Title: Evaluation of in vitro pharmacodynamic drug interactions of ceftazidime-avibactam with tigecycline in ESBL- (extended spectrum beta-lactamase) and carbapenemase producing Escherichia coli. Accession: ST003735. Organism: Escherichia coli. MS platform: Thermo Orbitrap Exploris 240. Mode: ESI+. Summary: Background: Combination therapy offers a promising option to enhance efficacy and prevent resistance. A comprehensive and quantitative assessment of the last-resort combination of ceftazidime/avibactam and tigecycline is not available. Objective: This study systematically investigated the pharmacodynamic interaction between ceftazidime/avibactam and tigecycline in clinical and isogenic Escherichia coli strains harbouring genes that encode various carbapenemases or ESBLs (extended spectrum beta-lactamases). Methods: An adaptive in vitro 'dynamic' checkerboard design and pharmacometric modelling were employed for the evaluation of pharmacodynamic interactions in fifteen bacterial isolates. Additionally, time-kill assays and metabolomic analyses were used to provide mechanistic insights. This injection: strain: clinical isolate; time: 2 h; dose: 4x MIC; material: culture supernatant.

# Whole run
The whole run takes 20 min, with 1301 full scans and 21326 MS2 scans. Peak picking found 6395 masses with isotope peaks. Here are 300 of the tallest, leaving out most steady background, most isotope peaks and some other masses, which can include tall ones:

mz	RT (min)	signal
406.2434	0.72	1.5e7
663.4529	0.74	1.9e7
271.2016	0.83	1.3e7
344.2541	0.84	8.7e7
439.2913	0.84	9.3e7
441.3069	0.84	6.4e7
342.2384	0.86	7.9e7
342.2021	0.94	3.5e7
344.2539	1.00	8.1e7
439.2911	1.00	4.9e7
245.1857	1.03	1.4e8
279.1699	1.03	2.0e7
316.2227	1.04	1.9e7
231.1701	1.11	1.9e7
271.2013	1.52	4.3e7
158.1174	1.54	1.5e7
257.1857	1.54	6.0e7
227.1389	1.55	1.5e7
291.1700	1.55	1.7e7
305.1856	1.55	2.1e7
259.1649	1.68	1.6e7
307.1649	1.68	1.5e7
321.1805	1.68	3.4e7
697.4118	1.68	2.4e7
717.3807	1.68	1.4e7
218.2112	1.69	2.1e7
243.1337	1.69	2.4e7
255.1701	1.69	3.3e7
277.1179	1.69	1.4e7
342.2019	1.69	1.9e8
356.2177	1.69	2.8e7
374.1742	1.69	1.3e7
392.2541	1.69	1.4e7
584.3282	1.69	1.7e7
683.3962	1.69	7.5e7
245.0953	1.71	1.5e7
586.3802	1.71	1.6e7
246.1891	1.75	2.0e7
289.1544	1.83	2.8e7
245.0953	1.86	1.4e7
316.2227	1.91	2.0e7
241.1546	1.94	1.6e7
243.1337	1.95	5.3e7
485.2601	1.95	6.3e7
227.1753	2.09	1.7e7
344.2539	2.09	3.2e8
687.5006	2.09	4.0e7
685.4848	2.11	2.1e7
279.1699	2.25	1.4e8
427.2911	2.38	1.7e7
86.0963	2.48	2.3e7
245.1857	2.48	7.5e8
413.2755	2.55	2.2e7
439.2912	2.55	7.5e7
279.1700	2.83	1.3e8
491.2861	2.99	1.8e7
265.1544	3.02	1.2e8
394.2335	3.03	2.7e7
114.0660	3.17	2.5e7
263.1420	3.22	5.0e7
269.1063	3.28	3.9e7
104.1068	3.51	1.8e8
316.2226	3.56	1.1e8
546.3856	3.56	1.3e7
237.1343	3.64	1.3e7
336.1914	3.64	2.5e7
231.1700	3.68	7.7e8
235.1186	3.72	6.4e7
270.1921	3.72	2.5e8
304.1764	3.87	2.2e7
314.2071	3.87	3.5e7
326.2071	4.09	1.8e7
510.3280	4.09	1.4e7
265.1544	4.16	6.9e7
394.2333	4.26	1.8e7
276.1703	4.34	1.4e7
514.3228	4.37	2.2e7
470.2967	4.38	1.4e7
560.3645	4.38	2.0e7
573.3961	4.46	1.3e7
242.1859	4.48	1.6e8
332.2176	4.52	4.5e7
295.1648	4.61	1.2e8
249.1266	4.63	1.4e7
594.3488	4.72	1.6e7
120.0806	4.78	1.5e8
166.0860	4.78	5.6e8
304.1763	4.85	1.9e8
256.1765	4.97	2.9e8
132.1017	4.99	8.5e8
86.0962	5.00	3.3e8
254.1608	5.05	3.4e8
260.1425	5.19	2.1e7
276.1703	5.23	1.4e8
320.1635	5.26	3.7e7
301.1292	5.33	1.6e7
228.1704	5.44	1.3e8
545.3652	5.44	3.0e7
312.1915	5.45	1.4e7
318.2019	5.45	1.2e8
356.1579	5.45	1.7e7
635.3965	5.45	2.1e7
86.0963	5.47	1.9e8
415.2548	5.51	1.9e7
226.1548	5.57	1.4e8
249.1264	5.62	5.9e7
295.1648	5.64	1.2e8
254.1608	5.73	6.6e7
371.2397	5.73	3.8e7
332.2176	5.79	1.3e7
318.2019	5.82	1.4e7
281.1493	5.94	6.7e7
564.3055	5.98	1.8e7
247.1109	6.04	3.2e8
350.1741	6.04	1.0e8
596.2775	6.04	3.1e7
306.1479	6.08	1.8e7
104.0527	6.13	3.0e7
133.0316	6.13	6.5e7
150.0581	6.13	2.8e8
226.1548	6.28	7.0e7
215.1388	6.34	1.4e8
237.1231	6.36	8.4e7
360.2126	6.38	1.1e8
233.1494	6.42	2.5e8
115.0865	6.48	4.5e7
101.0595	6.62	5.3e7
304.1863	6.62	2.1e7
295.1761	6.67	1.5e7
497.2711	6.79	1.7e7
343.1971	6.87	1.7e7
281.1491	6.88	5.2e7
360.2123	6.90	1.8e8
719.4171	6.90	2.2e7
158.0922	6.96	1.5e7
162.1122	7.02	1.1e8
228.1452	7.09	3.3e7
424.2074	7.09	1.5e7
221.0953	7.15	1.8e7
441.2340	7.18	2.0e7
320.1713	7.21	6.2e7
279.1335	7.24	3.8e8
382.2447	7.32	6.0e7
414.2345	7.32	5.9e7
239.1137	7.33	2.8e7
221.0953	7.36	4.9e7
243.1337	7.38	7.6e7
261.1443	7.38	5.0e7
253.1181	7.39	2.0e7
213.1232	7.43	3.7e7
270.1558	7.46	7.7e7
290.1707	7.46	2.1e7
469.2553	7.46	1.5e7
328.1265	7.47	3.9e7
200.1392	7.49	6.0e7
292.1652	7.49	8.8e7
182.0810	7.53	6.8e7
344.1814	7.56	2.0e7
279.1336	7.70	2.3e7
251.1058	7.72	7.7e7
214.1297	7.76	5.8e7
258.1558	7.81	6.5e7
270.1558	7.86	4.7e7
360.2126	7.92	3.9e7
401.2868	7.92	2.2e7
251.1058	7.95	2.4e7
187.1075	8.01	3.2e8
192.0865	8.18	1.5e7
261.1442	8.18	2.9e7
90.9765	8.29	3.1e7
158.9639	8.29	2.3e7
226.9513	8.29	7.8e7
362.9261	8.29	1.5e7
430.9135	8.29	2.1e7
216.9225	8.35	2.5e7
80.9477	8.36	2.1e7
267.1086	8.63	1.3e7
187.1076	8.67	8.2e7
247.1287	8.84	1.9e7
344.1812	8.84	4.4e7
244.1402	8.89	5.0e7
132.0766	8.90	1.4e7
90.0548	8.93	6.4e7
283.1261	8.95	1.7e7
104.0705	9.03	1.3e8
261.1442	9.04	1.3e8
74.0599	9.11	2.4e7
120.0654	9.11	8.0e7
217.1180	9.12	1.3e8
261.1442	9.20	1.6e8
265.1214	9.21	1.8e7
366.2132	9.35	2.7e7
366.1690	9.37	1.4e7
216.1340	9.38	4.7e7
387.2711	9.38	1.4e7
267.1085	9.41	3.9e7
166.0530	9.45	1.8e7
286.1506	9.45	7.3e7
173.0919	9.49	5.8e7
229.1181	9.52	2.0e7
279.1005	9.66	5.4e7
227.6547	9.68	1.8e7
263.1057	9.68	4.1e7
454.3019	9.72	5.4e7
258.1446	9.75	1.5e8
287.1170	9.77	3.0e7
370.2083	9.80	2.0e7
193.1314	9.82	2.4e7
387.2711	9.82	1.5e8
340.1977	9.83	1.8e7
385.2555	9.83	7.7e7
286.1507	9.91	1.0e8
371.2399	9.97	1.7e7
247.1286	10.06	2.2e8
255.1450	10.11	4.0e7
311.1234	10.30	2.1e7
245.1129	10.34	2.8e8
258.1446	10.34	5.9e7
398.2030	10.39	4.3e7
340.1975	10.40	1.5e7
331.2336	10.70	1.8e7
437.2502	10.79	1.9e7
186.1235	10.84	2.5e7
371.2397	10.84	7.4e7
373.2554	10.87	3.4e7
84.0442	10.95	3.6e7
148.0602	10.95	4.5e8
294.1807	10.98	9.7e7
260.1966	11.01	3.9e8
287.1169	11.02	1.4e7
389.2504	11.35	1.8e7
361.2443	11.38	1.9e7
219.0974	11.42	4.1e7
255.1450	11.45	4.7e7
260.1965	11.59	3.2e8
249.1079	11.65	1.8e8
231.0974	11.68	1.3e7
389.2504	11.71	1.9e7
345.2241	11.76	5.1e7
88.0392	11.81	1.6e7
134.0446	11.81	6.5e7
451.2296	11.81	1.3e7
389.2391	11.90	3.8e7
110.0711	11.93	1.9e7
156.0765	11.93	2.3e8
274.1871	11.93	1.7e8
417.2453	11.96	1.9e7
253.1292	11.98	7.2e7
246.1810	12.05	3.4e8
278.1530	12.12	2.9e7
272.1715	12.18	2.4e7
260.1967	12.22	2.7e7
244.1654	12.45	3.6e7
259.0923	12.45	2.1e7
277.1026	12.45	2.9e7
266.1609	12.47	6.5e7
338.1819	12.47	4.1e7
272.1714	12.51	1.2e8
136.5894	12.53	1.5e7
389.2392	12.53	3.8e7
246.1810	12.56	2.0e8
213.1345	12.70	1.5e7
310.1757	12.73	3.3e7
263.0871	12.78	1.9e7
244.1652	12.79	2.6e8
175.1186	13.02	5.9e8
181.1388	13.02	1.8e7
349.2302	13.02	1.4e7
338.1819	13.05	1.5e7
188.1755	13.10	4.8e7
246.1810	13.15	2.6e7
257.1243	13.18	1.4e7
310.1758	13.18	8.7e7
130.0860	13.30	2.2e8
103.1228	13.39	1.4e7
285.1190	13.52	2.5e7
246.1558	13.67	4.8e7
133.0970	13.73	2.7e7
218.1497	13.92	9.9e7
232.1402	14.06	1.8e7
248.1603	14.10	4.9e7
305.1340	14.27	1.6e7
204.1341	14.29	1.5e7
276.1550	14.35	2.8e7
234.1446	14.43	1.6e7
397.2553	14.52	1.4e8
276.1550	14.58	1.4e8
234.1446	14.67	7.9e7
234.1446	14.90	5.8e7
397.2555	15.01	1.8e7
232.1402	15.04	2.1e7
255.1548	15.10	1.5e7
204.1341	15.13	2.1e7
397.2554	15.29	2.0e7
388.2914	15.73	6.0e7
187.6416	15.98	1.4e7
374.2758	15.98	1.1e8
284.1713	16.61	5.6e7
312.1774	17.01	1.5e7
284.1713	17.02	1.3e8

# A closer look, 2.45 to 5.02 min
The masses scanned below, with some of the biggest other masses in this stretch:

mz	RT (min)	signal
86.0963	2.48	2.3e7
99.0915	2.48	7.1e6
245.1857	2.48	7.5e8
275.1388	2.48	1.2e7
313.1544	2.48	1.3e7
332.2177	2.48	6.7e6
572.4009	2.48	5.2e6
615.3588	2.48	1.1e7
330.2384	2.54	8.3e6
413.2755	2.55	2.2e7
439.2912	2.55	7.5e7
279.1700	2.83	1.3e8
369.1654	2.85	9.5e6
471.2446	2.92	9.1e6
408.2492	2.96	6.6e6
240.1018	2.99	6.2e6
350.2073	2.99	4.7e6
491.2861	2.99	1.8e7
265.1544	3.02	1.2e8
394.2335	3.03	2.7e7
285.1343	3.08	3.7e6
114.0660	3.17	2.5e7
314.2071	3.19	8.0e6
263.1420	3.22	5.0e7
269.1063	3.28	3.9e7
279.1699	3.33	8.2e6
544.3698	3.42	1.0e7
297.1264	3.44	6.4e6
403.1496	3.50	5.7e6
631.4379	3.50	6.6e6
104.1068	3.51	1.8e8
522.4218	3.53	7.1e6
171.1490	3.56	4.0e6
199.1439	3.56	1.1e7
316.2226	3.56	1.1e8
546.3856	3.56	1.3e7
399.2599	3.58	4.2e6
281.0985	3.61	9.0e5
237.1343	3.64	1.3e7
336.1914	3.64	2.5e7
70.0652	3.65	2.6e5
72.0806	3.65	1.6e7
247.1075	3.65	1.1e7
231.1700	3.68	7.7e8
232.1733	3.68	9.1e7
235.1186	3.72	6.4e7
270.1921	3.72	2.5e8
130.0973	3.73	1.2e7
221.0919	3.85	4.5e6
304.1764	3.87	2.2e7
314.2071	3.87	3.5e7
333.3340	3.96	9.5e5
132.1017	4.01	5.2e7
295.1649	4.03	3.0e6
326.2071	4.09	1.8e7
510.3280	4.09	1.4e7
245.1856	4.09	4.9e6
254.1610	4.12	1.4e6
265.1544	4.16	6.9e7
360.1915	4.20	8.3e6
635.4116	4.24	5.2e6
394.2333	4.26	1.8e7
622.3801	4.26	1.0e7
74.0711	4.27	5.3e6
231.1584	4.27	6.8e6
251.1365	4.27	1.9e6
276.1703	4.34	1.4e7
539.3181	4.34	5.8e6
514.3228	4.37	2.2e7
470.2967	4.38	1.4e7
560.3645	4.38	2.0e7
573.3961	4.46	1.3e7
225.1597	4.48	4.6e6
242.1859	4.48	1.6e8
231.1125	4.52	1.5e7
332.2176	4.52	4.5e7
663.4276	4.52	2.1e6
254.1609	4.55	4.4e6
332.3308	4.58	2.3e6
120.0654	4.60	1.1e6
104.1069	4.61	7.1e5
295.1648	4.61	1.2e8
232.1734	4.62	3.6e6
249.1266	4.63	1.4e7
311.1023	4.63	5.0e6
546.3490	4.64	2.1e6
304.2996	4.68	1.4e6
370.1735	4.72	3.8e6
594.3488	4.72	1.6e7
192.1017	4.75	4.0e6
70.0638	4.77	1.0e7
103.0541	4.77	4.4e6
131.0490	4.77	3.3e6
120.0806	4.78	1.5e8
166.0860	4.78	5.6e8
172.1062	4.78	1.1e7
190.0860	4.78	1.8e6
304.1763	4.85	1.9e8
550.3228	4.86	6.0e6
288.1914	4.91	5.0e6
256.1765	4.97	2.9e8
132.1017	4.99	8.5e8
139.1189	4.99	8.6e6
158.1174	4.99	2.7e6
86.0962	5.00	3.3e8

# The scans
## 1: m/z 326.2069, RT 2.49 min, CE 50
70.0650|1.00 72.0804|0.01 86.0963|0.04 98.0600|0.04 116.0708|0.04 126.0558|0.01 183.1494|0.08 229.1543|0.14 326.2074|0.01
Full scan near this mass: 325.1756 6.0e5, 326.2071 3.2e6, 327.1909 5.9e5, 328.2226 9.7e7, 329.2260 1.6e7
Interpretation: Ion formula C16H28N3O4+; adduct and structure open.
Peak assignments:
70.0650 C4H8N+
86.0963 C5H12N+
183.1494 C10H19N2O+ (C6H9NO3 lost)
229.1543 C11H21N2O3+ (C5H7NO lost)
326.2074 C16H28N3O4+ precursor

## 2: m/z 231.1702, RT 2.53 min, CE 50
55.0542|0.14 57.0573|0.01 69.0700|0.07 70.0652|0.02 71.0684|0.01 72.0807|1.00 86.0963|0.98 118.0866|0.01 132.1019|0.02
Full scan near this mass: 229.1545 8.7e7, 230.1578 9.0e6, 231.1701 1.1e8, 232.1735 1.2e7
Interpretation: Neutral formula C11H22N2O3 ([M+H]+); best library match ValylIsoleucine, SMILES CCC(C)C(NC(=O)C(N)C(C)C)C(=O)O. The isomer Leucylvaline (CC(C)CC(N)C(=O)NC(C(=O)O)C(C)C) fits about as well. Belongs to Carboxylic acids and derivatives.
Peak assignments:
55.0542 C4H7+ (C7H16N2O3 lost)
70.0652 C4H8N+ (C7H15NO3 lost)
72.0807 C4H10N+ (C7H13NO3 lost)
86.0963 C5H12N+ (C6H11NO3 lost)
132.1019 C6H14NO2+ (C5H9NO lost)

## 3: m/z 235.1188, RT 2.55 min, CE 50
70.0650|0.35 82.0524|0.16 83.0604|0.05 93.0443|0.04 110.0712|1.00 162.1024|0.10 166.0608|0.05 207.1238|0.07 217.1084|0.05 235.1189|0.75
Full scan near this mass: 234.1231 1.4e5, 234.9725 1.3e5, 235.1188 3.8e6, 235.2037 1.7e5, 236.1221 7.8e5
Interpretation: [M+H]+, C11H14N4O2, O=C1NC(Cc2cnc[nH]2)C(=O)N2CCCC12, Cyclo(his-pro) [level 2]. Class: Organic acids and derivatives / Carboxylic acids and derivatives.
Peak assignments:
70.0650 C4H8N+ (C7H7N3O2 lost)
83.0604 C4H7N2+ (C7H8N2O2 lost)
93.0443 C5H5N2+ (C6H10N2O2 lost)
110.0712 C5H8N3+ (C6H7NO2 lost)
162.1024 C9H12N3+ (C2H3NO2 lost)
166.0608 C7H8N3O2+ (C4H7N lost)
207.1238 C10H15N4O+ (CO lost)
217.1084 C11H13N4O+ (H2O lost)
235.1189 C11H15N4O2+ precursor

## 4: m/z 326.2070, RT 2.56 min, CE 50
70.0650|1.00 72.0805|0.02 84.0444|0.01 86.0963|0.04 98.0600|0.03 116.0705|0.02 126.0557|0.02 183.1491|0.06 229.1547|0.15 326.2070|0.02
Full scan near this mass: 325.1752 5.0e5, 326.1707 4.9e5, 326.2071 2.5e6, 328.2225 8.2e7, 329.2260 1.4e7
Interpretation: Ion formula C16H28N3O4+; adduct and structure open.
Peak assignments:
70.0650 C4H8N+
86.0963 C5H12N+
183.1491 C10H19N2O+ (C6H9NO3 lost)
229.1547 C11H21N2O3+ (C5H7NO lost)
326.2070 C16H28N3O4+ precursor

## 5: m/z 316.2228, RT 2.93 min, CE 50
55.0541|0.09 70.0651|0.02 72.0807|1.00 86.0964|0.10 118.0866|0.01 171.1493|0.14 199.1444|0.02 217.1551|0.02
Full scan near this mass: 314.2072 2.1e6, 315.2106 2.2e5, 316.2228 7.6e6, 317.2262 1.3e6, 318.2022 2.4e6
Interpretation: Likely CC(C)C(N)C(=O)NC(C(=O)NC(C(=O)O)C(C)C)C(C)C or a close isomer (C15H29N3O4, [M+H]+). Class: Polypeptides.
Peak assignments:
55.0541 C4H7+
72.0807 C4H10N+
86.0964 C5H12N+
171.1493 C9H19N2O+ (C6H11NO3 lost)

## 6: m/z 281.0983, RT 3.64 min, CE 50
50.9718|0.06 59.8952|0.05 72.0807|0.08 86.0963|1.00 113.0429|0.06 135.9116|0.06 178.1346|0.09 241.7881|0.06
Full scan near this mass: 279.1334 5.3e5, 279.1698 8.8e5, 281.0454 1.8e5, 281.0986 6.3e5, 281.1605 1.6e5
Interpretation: Fragments with one fitting formula: 72.0807 C4H10N+.

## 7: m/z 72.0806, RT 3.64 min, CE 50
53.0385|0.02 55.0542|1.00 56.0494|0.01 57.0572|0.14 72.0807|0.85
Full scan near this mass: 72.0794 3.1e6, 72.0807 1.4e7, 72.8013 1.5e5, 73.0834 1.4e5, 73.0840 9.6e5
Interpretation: Ion formula C4H10N+; adduct and structure open. May be an in-source fragment.
Peak assignments:
55.0542 C4H7+ (NH3 lost)
72.0807 C4H10N+ precursor

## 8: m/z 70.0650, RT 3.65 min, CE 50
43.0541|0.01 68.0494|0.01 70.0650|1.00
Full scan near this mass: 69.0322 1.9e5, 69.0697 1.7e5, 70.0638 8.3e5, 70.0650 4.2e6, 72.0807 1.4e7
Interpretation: This mass peaks at the same time as that of scan 3, whose fragments include this mass, so it may be a piece formed before the scan. From this scan alone: Ion formula C4H8N+; adduct and structure open.
Peak assignments:
43.0541 C3H7+ (HCN lost)
70.0650 C4H8N+ precursor

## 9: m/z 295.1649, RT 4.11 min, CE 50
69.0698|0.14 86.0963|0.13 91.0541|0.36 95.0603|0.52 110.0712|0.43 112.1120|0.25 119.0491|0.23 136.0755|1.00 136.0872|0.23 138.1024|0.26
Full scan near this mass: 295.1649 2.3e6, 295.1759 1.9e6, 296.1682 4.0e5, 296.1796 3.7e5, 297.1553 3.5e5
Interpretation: [M+H]+ of C15H22N2O4; a weak lead is H-Tyr-Ile-OH, CCC(C)C(NC(=O)C(N)Cc1ccc(O)cc1)C(=O)O or something close to it. Class: Carboxylic acids and derivatives.
Peak assignments:
69.0698 C5H9+
86.0963 C5H12N+
91.0541 C7H7+
95.0603 C5H7N2+
112.1120 C7H14N+ (C8H9NO4 lost)
119.0491 C8H7O+ (C7H16N2O3 lost)
136.0755 C8H10NO+ (C7H13NO3 lost)
136.0872 C9H12O+•
Candidates for C15H22N2O4 [M+H]+, with the chance of each:
25% H-Tyr-Ile-OH, CCC(C)C(NC(=O)C(N)Cc1ccc(O)cc1)C(=O)O
7% H-Tyr-Leu-OH, CC(C)CC(NC(=O)C(N)Cc1ccc(O)cc1)C(=O)O
68% not listed

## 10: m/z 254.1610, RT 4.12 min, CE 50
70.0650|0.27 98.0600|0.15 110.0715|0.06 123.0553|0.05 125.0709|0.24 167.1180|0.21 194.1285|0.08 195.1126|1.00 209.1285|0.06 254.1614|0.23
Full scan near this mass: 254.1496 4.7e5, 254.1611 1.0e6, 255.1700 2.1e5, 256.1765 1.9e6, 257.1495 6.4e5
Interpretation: [M+H]+ of C11H19N5O2; a weak lead is Verpacamide A, NC(N)=NCCCC1NC(=O)C2CCCN2C1=O or something close to it. Class: Carboxylic acids and derivatives.
Peak assignments:
70.0650 C4H8N+ (C7H12N4O2 lost)
98.0600 C5H8NO+ (C6H12N4O lost)
110.0715 C5H8N3+ (C6H12N2O2 lost)
123.0553 C6H7N2O+ (C5H13N3O lost)
125.0709 C6H9N2O+ (C5H11N3O lost)
167.1180 C9H15N2O+ (C2H5N3O lost)
194.1285 C10H16N3O+ (CH4N2O lost)
195.1126 C10H15N2O2+ (CH5N3 lost)
254.1614 C11H20N5O2+ precursor

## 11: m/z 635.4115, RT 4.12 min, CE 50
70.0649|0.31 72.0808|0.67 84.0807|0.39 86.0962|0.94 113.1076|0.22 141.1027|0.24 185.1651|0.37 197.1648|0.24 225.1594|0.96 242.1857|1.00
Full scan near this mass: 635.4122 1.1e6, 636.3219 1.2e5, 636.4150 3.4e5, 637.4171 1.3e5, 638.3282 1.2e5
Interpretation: Ion formula probably C32H55N6O7+.
Peak assignments:
70.0649 C4H8N+
72.0808 C4H10N+
84.0807 C5H10N+
86.0962 C5H12N+
113.1076 C6H13N2+
141.1027 C7H13N2O+
185.1651 C10H21N2O+
197.1648 C11H21N2O+
225.1594 C12H21N2O2+
242.1857 C12H24N3O2+

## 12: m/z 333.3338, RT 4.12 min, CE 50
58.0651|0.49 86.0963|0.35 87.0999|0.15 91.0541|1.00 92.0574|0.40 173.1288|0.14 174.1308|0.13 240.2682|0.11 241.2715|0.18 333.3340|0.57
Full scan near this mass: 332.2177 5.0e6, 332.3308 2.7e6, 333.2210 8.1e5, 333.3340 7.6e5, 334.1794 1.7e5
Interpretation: Likely Benzyl-dimethyl-tetradecylammonium, CCCCCCCCCCCCCC[N+](C)(C)Cc1ccccc1 or a close isomer (C23H42N, [M]+). Class: Benzene and substituted derivatives. What was isolated is the M+1 isotope of that ion. The spectrum may be mixed.

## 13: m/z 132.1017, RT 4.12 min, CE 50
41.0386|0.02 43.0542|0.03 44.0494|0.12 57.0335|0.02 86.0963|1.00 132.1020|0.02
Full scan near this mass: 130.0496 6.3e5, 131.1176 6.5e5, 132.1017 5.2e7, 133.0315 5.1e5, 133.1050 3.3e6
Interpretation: Likely Leucine, CC(C)CC(N)C(=O)O or a close isomer (C6H13NO2, [M+H]+). Class: Carboxylic acids and derivatives.
Peak assignments:
44.0494 C2H6N+ (C4H8O2 lost)
86.0963 C5H12N+ (CH2O2 lost)
132.1020 C6H14NO2+ precursor

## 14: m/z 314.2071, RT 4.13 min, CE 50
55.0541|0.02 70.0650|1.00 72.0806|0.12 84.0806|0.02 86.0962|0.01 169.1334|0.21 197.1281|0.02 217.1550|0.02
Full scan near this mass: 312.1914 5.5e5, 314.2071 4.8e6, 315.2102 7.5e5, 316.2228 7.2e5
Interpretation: [M+H]+ of C15H27N3O4; a weak lead is Pro-Val-Val, CC(C)C(NC(=O)C(NC(=O)C1CCCN1)C(C)C)C(=O)O or something close to it.
Peak assignments:
70.0650 C4H8N+
72.0806 C4H10N+
169.1334 C9H17N2O+ (C6H11NO3 lost)

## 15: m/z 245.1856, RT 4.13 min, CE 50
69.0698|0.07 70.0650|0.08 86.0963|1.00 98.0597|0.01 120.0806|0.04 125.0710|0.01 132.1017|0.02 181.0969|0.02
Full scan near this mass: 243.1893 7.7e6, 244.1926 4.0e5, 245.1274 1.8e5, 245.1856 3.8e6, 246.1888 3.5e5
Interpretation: [M+H]+ of C12H24N2O3; a weak lead is H-Leu-Ile-OH, CCC(C)C(NC(=O)C(N)CC(C)C)C(=O)O or something close to it. Class: Carboxylic acids and derivatives.
Peak assignments:
69.0698 C5H9+ (C7H16N2O3 lost)
70.0650 C4H8N+ (C8H17NO3 lost)
86.0963 C5H12N+ (C7H13NO3 lost)

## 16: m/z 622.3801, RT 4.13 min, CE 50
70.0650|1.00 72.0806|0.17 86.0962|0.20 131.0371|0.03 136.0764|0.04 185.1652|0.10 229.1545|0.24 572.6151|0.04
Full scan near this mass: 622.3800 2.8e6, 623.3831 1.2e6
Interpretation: Fragments with one fitting formula: 86.0962 C5H12N+, 72.0806 C4H10N+, 70.0650 C4H8N+. Often a marker: 86.0962 (leucine or isoleucine immonium), 70.0650 (proline immonium); isomers are possible.

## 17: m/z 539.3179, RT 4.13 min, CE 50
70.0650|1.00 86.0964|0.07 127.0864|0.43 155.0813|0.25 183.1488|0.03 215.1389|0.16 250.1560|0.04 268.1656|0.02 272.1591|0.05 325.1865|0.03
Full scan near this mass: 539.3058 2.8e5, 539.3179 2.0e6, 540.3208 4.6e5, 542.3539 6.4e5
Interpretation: [M+H]+ of C25H42N6O7; a weak lead is CCC(C)C(NC(=O)C1CCCN1C(=O)CN)C(=O)NCC(=O)N1CCCC1C(=O)NC(C(=O)O)C(C)C or something close to it. Class: Polypeptides.
Peak assignments:
70.0650 C4H8N+
86.0964 C5H12N+
127.0864 C6H11N2O+
155.0813 C7H11N2O2+
215.1389 C10H19N2O3+
Candidates for C25H42N6O7 [M+H]+, with the chance of each:
24% CCC(C)C(NC(=O)C1CCCN1C(=O)CN)C(=O)NCC(=O)N1CCCC1C(=O)NC(C(=O)O)C(C)C
5% CC(C)CC(NC(=O)C1CCCN1C(=O)CN)C(=O)NCC(=O)N1CCCC1C(=O)NC(C(=O)O)C(C)C (in silico)
71% not listed

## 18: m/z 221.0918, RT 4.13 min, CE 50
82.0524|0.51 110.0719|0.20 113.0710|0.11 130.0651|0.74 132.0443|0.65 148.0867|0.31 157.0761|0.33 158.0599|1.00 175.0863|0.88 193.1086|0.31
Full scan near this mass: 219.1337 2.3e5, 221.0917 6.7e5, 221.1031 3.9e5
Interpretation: [M+H]+ of C11H12N2O3; best candidate, uncertain: Oxindolylalanine, NC(CC1C(=O)Nc2ccccc21)C(=O)O.
Peak assignments:
113.0710 C5H9N2O+ (C6H4O2 lost)
130.0651 C9H8N+ (C2H5NO3 lost)
132.0443 C8H6NO+ (C3H7NO2 lost)
157.0761 C10H9N2+ (CH2O2 + H2O lost)
158.0599 C10H8NO+ (CH5NO2 lost)
175.0863 C10H11N2O+ (CH2O2 lost)
Candidates for C11H12N2O3 [M+H]+, with the chance of each:
58% Oxindolylalanine, NC(CC1C(=O)Nc2ccccc21)C(=O)O
6% O=C(O)C1CC2c3ccccc3NOC2N1
5% O=C(O)C1CC2(O)c3ccccc3NC2N1
31% not listed

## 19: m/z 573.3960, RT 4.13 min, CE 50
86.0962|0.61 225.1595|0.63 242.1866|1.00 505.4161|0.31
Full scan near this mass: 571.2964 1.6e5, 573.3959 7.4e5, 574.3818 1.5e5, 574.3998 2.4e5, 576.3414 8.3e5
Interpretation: Ion formula probably C27H53N6O7+.
Peak assignments:
86.0962 C5H12N+
225.1595 C12H21N2O2+
242.1866 C12H24N3O2+

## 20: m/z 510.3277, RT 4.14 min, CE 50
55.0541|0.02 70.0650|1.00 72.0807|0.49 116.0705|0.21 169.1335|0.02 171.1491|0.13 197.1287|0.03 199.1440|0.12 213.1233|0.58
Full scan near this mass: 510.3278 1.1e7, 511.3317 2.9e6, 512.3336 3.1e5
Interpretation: [M+H]+ of C25H43N5O6; a weak lead is CC(C)C(N)C(=O)NC(C(=O)NC(C(=O)N1CCCC1C(=O)N1CCCC1C(=O)O)C(C)C)C(C)C or something close to it. Class: Polypeptides.
Peak assignments:
70.0650 C4H8N+
72.0807 C4H10N+
116.0705 C5H10NO2+
171.1491 C9H19N2O+
199.1440 C10H19N2O2+
213.1233 C10H17N2O3+
Candidates for C25H43N5O6 [M+H]+, with the chance of each:
47% CC(C)C(N)C(=O)NC(C(=O)NC(C(=O)N1CCCC1C(=O)N1CCCC1C(=O)O)C(C)C)C(C)C
53% not listed

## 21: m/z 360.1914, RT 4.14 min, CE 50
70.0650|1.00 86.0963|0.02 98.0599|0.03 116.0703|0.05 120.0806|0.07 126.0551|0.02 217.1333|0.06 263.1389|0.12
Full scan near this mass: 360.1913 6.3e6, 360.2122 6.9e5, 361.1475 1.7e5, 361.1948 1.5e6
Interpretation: Likely Pro-Pro-Phe, O=C(O)C(Cc1ccccc1)NC(=O)C1CCCN1C(=O)C1CCCN1 or a close isomer (C19H25N3O4, [M+H]+). Class: Polypeptides.
Peak assignments:
70.0650 C4H8N+
116.0703 C5H10NO2+
120.0806 C8H10N+
217.1333 C13H17N2O+ (C6H9NO3 lost)
263.1389 C14H19N2O3+ (C5H7NO lost)

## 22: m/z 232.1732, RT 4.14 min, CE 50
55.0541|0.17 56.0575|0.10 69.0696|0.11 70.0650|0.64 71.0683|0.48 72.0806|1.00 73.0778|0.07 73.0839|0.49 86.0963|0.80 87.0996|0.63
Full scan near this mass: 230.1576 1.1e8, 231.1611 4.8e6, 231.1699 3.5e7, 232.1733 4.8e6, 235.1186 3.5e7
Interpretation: [M+H]+ of C11H22N2O3; a weak lead is ValylIsoleucine, CCC(C)C(NC(=O)C(N)C(C)C)C(=O)O or something close to it. Class: Carboxylic acids and derivatives. What was isolated is the M+1 isotope of that ion.

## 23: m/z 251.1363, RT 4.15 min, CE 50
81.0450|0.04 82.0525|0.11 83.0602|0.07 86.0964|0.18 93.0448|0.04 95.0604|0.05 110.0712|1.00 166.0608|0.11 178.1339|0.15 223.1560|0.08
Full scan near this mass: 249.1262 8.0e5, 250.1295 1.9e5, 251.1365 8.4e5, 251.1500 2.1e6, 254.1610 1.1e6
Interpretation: Ion formula C11H20N2NaO3+; adduct and structure open. Another ion of the same compound would help confirm this. The spectrum may be mixed.

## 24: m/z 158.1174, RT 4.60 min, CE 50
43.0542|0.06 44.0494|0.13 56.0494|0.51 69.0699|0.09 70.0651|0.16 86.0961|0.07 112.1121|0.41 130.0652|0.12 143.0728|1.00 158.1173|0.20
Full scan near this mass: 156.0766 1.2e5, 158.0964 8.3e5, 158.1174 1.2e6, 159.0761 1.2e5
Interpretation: Likely formula C8H15NO2 ([M+H]+, ion C8H16NO2+). Class: Carboxylic acids and derivatives.
Peak assignments:
43.0542 C3H7+ (C5H9NO2 lost)
44.0494 C2H6N+ (C6H10O2 lost)
56.0494 C3H6N+ (C5H10O2 lost)
69.0699 C5H9+ (C3H7NO2 lost)
70.0651 C4H8N+ (C4H8O2 lost)
86.0961 C5H12N+ (C3H4O2 lost)
112.1121 C7H14N+ (CH2O2 lost)
158.1173 C8H16NO2+ precursor

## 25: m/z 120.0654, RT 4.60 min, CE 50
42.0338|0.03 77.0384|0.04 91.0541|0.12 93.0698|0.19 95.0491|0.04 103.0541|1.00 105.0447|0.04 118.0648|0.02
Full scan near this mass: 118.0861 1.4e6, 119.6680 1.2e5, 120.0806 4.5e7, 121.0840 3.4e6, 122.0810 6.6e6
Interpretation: Ion formula C4H10NO3+; adduct and structure open. This scan alone may not settle the call. The spectrum may be mixed.

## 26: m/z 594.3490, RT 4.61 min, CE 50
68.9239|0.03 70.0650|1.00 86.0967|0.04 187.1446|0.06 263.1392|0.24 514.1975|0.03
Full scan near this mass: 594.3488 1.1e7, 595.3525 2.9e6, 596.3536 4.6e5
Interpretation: Ion formula probably C29H48N5O8+.
Peak assignments:
70.0650 C4H8N+
86.0967 C5H12N+
187.1446 C9H19N2O2+
263.1392 C14H19N2O3+

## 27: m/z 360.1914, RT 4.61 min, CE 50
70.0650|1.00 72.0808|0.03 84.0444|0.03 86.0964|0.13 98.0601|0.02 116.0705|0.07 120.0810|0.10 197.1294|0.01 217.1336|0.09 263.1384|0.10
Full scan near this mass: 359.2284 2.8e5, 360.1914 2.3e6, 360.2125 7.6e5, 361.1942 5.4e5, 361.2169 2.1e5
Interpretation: Likely Pro-Pro-Phe, O=C(O)C(Cc1ccccc1)NC(=O)C1CCCN1C(=O)C1CCCN1 or a close isomer (C19H25N3O4, [M+H]+). Class: Polypeptides.
Peak assignments:
70.0650 C4H8N+
86.0964 C5H12N+
116.0705 C5H10NO2+
120.0810 C8H10N+
217.1336 C13H17N2O+ (C6H9NO3 lost)
263.1384 C14H19N2O3+ (C5H7NO lost)

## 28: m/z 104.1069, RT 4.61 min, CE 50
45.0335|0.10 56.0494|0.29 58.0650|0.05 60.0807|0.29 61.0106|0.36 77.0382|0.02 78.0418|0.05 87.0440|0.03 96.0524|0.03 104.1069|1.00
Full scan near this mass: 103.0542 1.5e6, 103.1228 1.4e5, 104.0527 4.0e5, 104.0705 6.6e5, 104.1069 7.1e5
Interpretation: Ion formula C5H14NO+; adduct and structure open. Class: Organonitrogen compounds. This scan alone may not settle the call. The spectrum may be mixed.
Peak assignments:
45.0335 C2H5O+ (C3H9N lost)
56.0494 C3H6N+
58.0650 C3H8N+ (C2H6O lost)
60.0807 C3H10N+ (C2H4O lost)
104.1069 C5H14NO+ precursor

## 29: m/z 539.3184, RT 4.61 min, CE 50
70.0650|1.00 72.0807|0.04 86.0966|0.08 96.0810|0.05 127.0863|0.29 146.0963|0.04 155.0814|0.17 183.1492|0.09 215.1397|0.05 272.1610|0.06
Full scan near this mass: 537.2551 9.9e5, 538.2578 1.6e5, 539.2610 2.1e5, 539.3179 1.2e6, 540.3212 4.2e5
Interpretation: [M+H]+ of C25H42N6O7; a weak lead is CCC(C)C(NC(=O)C1CCCN1C(=O)CN)C(=O)NCC(=O)N1CCCC1C(=O)NC(C(=O)O)C(C)C or something close to it. Class: Polypeptides.
Peak assignments:
70.0650 C4H8N+
72.0807 C4H10N+
86.0966 C5H12N+
96.0810 C6H10N+
127.0863 C6H11N2O+
146.0963 C10H12N+
155.0814 C7H11N2O2+
183.1492 C10H19N2O+
215.1397 C10H19N2O3+
272.1610 C12H22N3O4+
Candidates for C25H42N6O7 [M+H]+, with the chance of each:
23% CCC(C)C(NC(=O)C1CCCN1C(=O)CN)C(=O)NCC(=O)N1CCCC1C(=O)NC(C(=O)O)C(C)C
5% CC(C)CC(NC(=O)C1CCCN1C(=O)CN)C(=O)NCC(=O)N1CCCC1C(=O)NC(C(=O)O)C(C)C (in silico)
72% not listed

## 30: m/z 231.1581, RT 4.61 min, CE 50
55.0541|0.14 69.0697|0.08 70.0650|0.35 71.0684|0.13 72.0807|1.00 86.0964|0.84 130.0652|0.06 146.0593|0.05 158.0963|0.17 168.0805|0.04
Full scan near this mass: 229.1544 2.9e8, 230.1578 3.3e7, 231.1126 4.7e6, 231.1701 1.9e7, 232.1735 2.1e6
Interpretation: Fragments with one fitting formula: 86.0964 C5H12N+, 72.0807 C4H10N+, 70.0650 C4H8N+, 69.0697 C5H9+, 55.0541 C4H7+. Often a marker: 86.0964 (leucine or isoleucine immonium), 70.0650 (proline immonium); isomers are possible. The spectrum may be mixed.

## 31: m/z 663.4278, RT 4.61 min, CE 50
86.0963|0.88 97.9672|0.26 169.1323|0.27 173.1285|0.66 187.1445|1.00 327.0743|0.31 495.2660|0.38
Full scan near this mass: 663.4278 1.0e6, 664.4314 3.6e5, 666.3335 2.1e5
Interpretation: Likely formula C15H29N3O5 ([2M+H]+, ion C30H59N6O10+). Another ion of the same compound would help confirm this.
Peak assignments:
86.0963 C5H12N+
173.1285 C8H17N2O2+
187.1445 C9H19N2O2+
495.2660 C20H39N4O10+ (C10H20N2 lost)

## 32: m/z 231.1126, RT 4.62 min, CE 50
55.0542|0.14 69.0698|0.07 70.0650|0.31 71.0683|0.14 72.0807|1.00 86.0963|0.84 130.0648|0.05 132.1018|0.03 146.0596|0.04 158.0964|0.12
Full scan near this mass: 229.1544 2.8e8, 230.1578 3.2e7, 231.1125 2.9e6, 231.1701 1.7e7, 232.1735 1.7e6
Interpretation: Likely Tetrahydroharman-3-carboxylic acid, CC1NC(C(=O)O)Cc2c1[nH]c1ccccc21 (C13H14N2O2, [M+H]+). The spectrum may be mixed.
Peak assignments:
55.0542 C4H7+ (C9H8N2O2 lost)
69.0698 C5H9+ (C8H6N2O2 lost)
70.0650 C4H8N+ (C9H7NO2 lost)
72.0807 C4H10N+ (C9H5NO2 lost)
130.0648 C9H8N+ indolylmethyl (quinolinium)
158.0964 C11H12N+ (C2H3NO2 lost)
Candidates for C13H14N2O2 [M+H]+, with the chance of each:
83% Tetrahydroharman-3-carboxylic acid, CC1NC(C(=O)O)Cc2c1[nH]c1ccccc21
17% not listed

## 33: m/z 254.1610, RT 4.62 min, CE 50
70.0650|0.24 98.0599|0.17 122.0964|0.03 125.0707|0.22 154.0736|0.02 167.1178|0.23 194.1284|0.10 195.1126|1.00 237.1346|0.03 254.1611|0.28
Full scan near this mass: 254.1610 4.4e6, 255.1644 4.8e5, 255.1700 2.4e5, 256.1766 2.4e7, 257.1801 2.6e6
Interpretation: [M+H]+ of C11H19N5O2; a weak lead is Verpacamide A, NC(N)=NCCCC1NC(=O)C2CCCN2C1=O or something close to it. Class: Carboxylic acids and derivatives.
Peak assignments:
70.0650 C4H8N+ (C7H12N4O2 lost)
98.0599 C5H8NO+ (C6H12N4O lost)
125.0707 C6H9N2O+ (C5H11N3O lost)
167.1178 C9H15N2O+ (C2H5N3O lost)
194.1284 C10H16N3O+ (CH4N2O lost)
195.1126 C10H15N2O2+ (CH5N3 lost)
254.1611 C11H20N5O2+ precursor

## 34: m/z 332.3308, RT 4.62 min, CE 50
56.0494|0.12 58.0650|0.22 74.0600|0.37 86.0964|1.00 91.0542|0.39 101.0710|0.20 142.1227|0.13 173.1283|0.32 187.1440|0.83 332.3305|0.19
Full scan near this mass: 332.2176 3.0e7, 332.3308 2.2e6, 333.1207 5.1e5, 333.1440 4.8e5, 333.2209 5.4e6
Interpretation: Likely Benzyl-dimethyl-tetradecylammonium, CCCCCCCCCCCCCC[N+](C)(C)Cc1ccccc1 or a close isomer (C23H42N, [M]+). The spectrum may be mixed.

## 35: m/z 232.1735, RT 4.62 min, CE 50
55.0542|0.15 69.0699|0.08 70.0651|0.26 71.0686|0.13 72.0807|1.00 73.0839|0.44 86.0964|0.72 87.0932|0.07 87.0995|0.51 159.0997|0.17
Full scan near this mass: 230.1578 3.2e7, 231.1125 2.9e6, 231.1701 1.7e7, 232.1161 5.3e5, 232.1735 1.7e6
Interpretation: [M+H]+ of C11H22N2O3; a weak lead is ValylIsoleucine, CCC(C)C(NC(=O)C(N)C(C)C)C(=O)O or something close to it. Class: Carboxylic acids and derivatives. What was isolated is the M+1 isotope of that ion.

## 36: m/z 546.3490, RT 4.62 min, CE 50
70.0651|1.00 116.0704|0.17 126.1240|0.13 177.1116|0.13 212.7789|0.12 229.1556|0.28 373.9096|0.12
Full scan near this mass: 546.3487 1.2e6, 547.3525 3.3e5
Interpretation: Fragments with one fitting formula: 116.0704 C5H10NO2+, 70.0651 C4H8N+. Often a marker: 70.0651 (proline immonium); isomers are possible.

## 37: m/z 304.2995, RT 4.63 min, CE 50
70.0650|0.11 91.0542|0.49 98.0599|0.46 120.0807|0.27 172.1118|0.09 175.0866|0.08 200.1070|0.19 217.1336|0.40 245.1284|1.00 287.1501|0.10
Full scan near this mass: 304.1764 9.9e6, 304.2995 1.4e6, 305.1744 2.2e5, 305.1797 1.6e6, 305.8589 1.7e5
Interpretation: Ion formula probably C21H38N+. Much of the strong signal is not assigned to this ion. The spectrum may be mixed.

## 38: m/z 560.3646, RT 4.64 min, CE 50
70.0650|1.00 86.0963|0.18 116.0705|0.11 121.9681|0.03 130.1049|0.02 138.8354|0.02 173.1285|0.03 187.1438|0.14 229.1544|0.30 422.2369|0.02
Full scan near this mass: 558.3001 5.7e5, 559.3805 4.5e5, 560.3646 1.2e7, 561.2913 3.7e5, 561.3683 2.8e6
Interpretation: Ion formula probably C26H50N5O8+. Another ion of the same compound would help confirm this.
Peak assignments:
70.0650 C4H8N+
86.0963 C5H12N+
116.0705 C5H10NO2+
187.1438 C9H19N2O2+
229.1544 C11H21N2O3+

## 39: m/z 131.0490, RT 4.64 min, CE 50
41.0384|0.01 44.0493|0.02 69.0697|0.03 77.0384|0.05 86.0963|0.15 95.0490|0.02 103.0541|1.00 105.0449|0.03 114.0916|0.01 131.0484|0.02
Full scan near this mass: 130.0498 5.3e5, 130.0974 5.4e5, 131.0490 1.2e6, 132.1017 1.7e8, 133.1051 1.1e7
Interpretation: Neutral losses: CO to 103.0541. Fragments with one fitting formula: 103.0541 C8H7+, 77.0384 C6H5+.

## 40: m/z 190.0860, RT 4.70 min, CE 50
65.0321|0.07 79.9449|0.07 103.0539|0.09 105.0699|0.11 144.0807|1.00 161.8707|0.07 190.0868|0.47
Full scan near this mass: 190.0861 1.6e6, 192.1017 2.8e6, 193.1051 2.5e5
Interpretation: Likely formula C11H11NO2 ([M+H]+, ion C11H12NO2+).
Peak assignments:
103.0539 C8H7+ (C3H5NO2 lost)
105.0699 C8H9+ (C3H3NO2 lost)
144.0807 C10H10N+ (CH2O2 lost)
190.0868 C11H12NO2+ precursor
Candidates for C11H11NO2 [M+H]+, with the chance of each:
27% 4-ethynylphenylalanine, C#Cc1ccc(CC(N)C(=O)O)cc1
5% 3-ethynyl-phenylalanine, C#Cc1cccc(CC(N)C(=O)O)c1
68% not listed

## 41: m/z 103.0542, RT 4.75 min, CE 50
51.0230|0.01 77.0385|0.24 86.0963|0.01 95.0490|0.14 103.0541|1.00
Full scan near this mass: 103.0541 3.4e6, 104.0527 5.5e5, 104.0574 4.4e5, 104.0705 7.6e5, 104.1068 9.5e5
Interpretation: Ion formula C8H7+; adduct and structure open.
Peak assignments:
77.0385 C6H5+ (C2H2 lost)
103.0541 C8H7+ precursor

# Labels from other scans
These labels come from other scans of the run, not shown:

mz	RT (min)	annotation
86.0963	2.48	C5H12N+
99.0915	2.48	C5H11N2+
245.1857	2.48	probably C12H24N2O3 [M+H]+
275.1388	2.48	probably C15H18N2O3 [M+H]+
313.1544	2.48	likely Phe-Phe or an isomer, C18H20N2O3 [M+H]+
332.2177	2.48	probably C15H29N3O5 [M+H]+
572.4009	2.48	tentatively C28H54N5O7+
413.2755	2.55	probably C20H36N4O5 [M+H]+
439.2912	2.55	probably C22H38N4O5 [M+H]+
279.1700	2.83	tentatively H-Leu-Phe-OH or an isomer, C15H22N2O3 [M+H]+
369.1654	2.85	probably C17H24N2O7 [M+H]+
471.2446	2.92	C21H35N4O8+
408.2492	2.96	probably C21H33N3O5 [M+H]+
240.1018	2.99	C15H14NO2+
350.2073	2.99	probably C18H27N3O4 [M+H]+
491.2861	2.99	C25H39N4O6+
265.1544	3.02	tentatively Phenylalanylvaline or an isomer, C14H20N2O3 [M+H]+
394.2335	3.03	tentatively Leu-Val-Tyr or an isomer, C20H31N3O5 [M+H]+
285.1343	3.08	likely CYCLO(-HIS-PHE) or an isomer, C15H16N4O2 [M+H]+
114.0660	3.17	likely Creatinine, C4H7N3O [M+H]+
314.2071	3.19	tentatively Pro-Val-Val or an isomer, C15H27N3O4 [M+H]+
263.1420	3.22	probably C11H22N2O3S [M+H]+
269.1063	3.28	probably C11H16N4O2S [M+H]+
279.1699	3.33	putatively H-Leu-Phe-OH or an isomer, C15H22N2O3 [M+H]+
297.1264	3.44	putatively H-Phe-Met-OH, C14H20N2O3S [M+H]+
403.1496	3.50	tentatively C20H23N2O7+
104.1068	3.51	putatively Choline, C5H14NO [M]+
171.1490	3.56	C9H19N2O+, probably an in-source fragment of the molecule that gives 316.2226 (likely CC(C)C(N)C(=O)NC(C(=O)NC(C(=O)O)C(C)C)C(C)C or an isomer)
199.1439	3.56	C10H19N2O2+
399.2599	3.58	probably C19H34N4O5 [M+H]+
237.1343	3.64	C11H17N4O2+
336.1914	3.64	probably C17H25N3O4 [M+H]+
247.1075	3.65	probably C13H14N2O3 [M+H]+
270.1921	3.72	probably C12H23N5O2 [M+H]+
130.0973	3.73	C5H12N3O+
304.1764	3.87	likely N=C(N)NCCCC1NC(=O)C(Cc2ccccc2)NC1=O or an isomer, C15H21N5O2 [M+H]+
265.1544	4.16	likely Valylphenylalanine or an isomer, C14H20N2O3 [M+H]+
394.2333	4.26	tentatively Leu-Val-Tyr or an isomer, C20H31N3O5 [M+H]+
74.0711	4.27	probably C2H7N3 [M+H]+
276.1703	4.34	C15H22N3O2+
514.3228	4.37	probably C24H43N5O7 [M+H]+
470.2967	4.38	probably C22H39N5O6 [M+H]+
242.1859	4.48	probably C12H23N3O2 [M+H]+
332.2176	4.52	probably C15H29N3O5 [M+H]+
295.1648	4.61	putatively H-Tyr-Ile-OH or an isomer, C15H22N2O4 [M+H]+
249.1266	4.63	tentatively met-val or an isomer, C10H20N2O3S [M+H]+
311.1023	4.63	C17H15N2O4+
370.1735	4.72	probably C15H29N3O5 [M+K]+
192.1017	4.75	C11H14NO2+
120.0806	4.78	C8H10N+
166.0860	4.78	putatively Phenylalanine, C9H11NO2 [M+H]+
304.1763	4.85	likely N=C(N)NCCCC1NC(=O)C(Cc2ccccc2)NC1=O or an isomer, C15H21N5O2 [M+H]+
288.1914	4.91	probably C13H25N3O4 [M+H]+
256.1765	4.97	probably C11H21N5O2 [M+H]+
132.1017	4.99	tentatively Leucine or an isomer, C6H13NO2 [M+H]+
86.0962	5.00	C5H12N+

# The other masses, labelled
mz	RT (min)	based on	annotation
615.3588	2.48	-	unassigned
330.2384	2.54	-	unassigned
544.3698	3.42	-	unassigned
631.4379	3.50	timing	probably [2M+H]+ of the molecule that gives 316.2226 (likely CC(C)C(N)C(=O)NC(C(=O)NC(C(=O)O)C(C)C)C(C)C or an isomer)
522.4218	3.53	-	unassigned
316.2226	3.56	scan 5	likely CC(C)C(N)C(=O)NC(C(=O)NC(C(=O)O)C(C)C)C(C)C or an isomer, C15H29N3O4 [M+H]+
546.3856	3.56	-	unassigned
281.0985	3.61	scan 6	unassigned
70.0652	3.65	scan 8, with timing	C4H8N+, probably an in-source fragment of the molecule that gives 235.1186 (putatively Cyclo(his-pro))
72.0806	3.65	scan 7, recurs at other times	C4H10N+ (perhaps background, or a peak's tail)
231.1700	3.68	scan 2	putatively ValylIsoleucine or an isomer, C11H22N2O3 [M+H]+
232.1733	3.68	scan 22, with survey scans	probably an isotope peak of 231.1700
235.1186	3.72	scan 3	putatively Cyclo(his-pro), C11H14N4O2 [M+H]+
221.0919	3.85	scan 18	tentatively Oxindolylalanine, C11H12N2O3 [M+H]+
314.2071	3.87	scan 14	tentatively Pro-Val-Val or an isomer, C15H27N3O4 [M+H]+
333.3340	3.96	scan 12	perhaps an isotope peak of C23H42N+
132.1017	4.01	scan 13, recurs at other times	likely Leucine or an isomer, C6H13NO2 [M+H]+ (perhaps background, or a peak's tail)
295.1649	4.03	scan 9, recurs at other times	tentatively H-Tyr-Ile-OH or an isomer, C15H22N2O4 [M+H]+ (perhaps background, or a peak's tail)
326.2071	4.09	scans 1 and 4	C16H28N3O4+
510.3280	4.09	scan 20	tentatively CC(C)C(N)C(=O)NC(C(=O)NC(C(=O)N1CCCC1C(=O)N1CCCC1C(=O)O)C(C)C)C(C)C or an isomer, C25H43N5O6 [M+H]+
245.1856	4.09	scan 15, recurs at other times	tentatively H-Leu-Ile-OH or an isomer, C12H24N2O3 [M+H]+ (perhaps background, or a peak's tail)
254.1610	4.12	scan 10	tentatively Verpacamide A or an isomer, C11H19N5O2 [M+H]+
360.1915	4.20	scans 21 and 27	likely Pro-Pro-Phe or an isomer, C19H25N3O4 [M+H]+
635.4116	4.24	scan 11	tentatively C32H55N6O7+
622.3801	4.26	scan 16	unassigned
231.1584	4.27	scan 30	unassigned
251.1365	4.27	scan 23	probably C11H20N2NaO3+ (the spectrum may be mixed)
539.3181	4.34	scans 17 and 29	tentatively CCC(C)C(NC(=O)C1CCCN1C(=O)CN)C(=O)NCC(=O)N1CCCC1C(=O)NC(C(=O)O)C(C)C or an isomer, C25H42N6O7 [M+H]+
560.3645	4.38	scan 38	tentatively C26H50N5O8+
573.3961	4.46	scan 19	tentatively C27H53N6O7+
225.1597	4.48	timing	probably [M+H-NH3]+ of the molecule that gives 242.1859 (C12H23N3O2)
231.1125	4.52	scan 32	likely Tetrahydroharman-3-carboxylic acid, C13H14N2O2 [M+H]+ (the spectrum may be mixed)
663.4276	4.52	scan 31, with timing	probably [2M+H]+ of the molecule that gives 332.2176 (C15H29N3O5)
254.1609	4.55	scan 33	tentatively Verpacamide A or an isomer, C11H19N5O2 [M+H]+
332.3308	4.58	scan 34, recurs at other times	likely Benzyl-dimethyl-tetradecylammonium or an isomer, C23H42N [M]+ (the spectrum may be mixed), usually a lab contaminant (perhaps background, or a peak's tail)
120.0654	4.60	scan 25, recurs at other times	probably C4H10NO3+ (the spectrum may be mixed) (perhaps background, or a peak's tail)
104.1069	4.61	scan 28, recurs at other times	probably C5H14NO+ (the spectrum may be mixed) (perhaps background, or a peak's tail)
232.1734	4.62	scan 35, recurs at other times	perhaps an isotope peak of C11H23N2O3+ (perhaps background, or a peak's tail)
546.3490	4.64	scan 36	unassigned
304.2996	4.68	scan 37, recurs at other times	tentatively C21H38N+ (the spectrum may be mixed) (perhaps background, or a peak's tail)
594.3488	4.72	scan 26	tentatively C29H48N5O8+
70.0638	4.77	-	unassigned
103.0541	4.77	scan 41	C8H7+
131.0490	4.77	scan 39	unassigned
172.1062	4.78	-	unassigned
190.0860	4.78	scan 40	probably C11H11NO2 [M+H]+
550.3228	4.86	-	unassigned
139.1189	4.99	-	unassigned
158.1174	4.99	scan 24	probably C8H15NO2 [M+H]+

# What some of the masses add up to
- At 3.56 min, 3 masses probably come from one molecule, likely CC(C)C(N)C(=O)NC(C(=O)NC(C(=O)O)C(C)C)C(C)C or an isomer (C15H29N3O4): 316.2226 [M+H]+, 631.4379 [2M+H]+ and 171.1490 fragment.
- At 3.72 min, 2 masses probably come from one molecule, putatively Cyclo(his-pro) (C11H14N4O2): 235.1186 [M+H]+ and 70.0652 fragment.
- At 4.48 min, 2 masses probably come from one molecule, C12H23N3O2: 242.1859 [M+H]+ and 225.1597 [M+H-NH3]+.
- At 4.52 min, 2 masses probably come from one molecule, C15H29N3O5: 332.2176 [M+H]+ and 663.4276 [2M+H]+.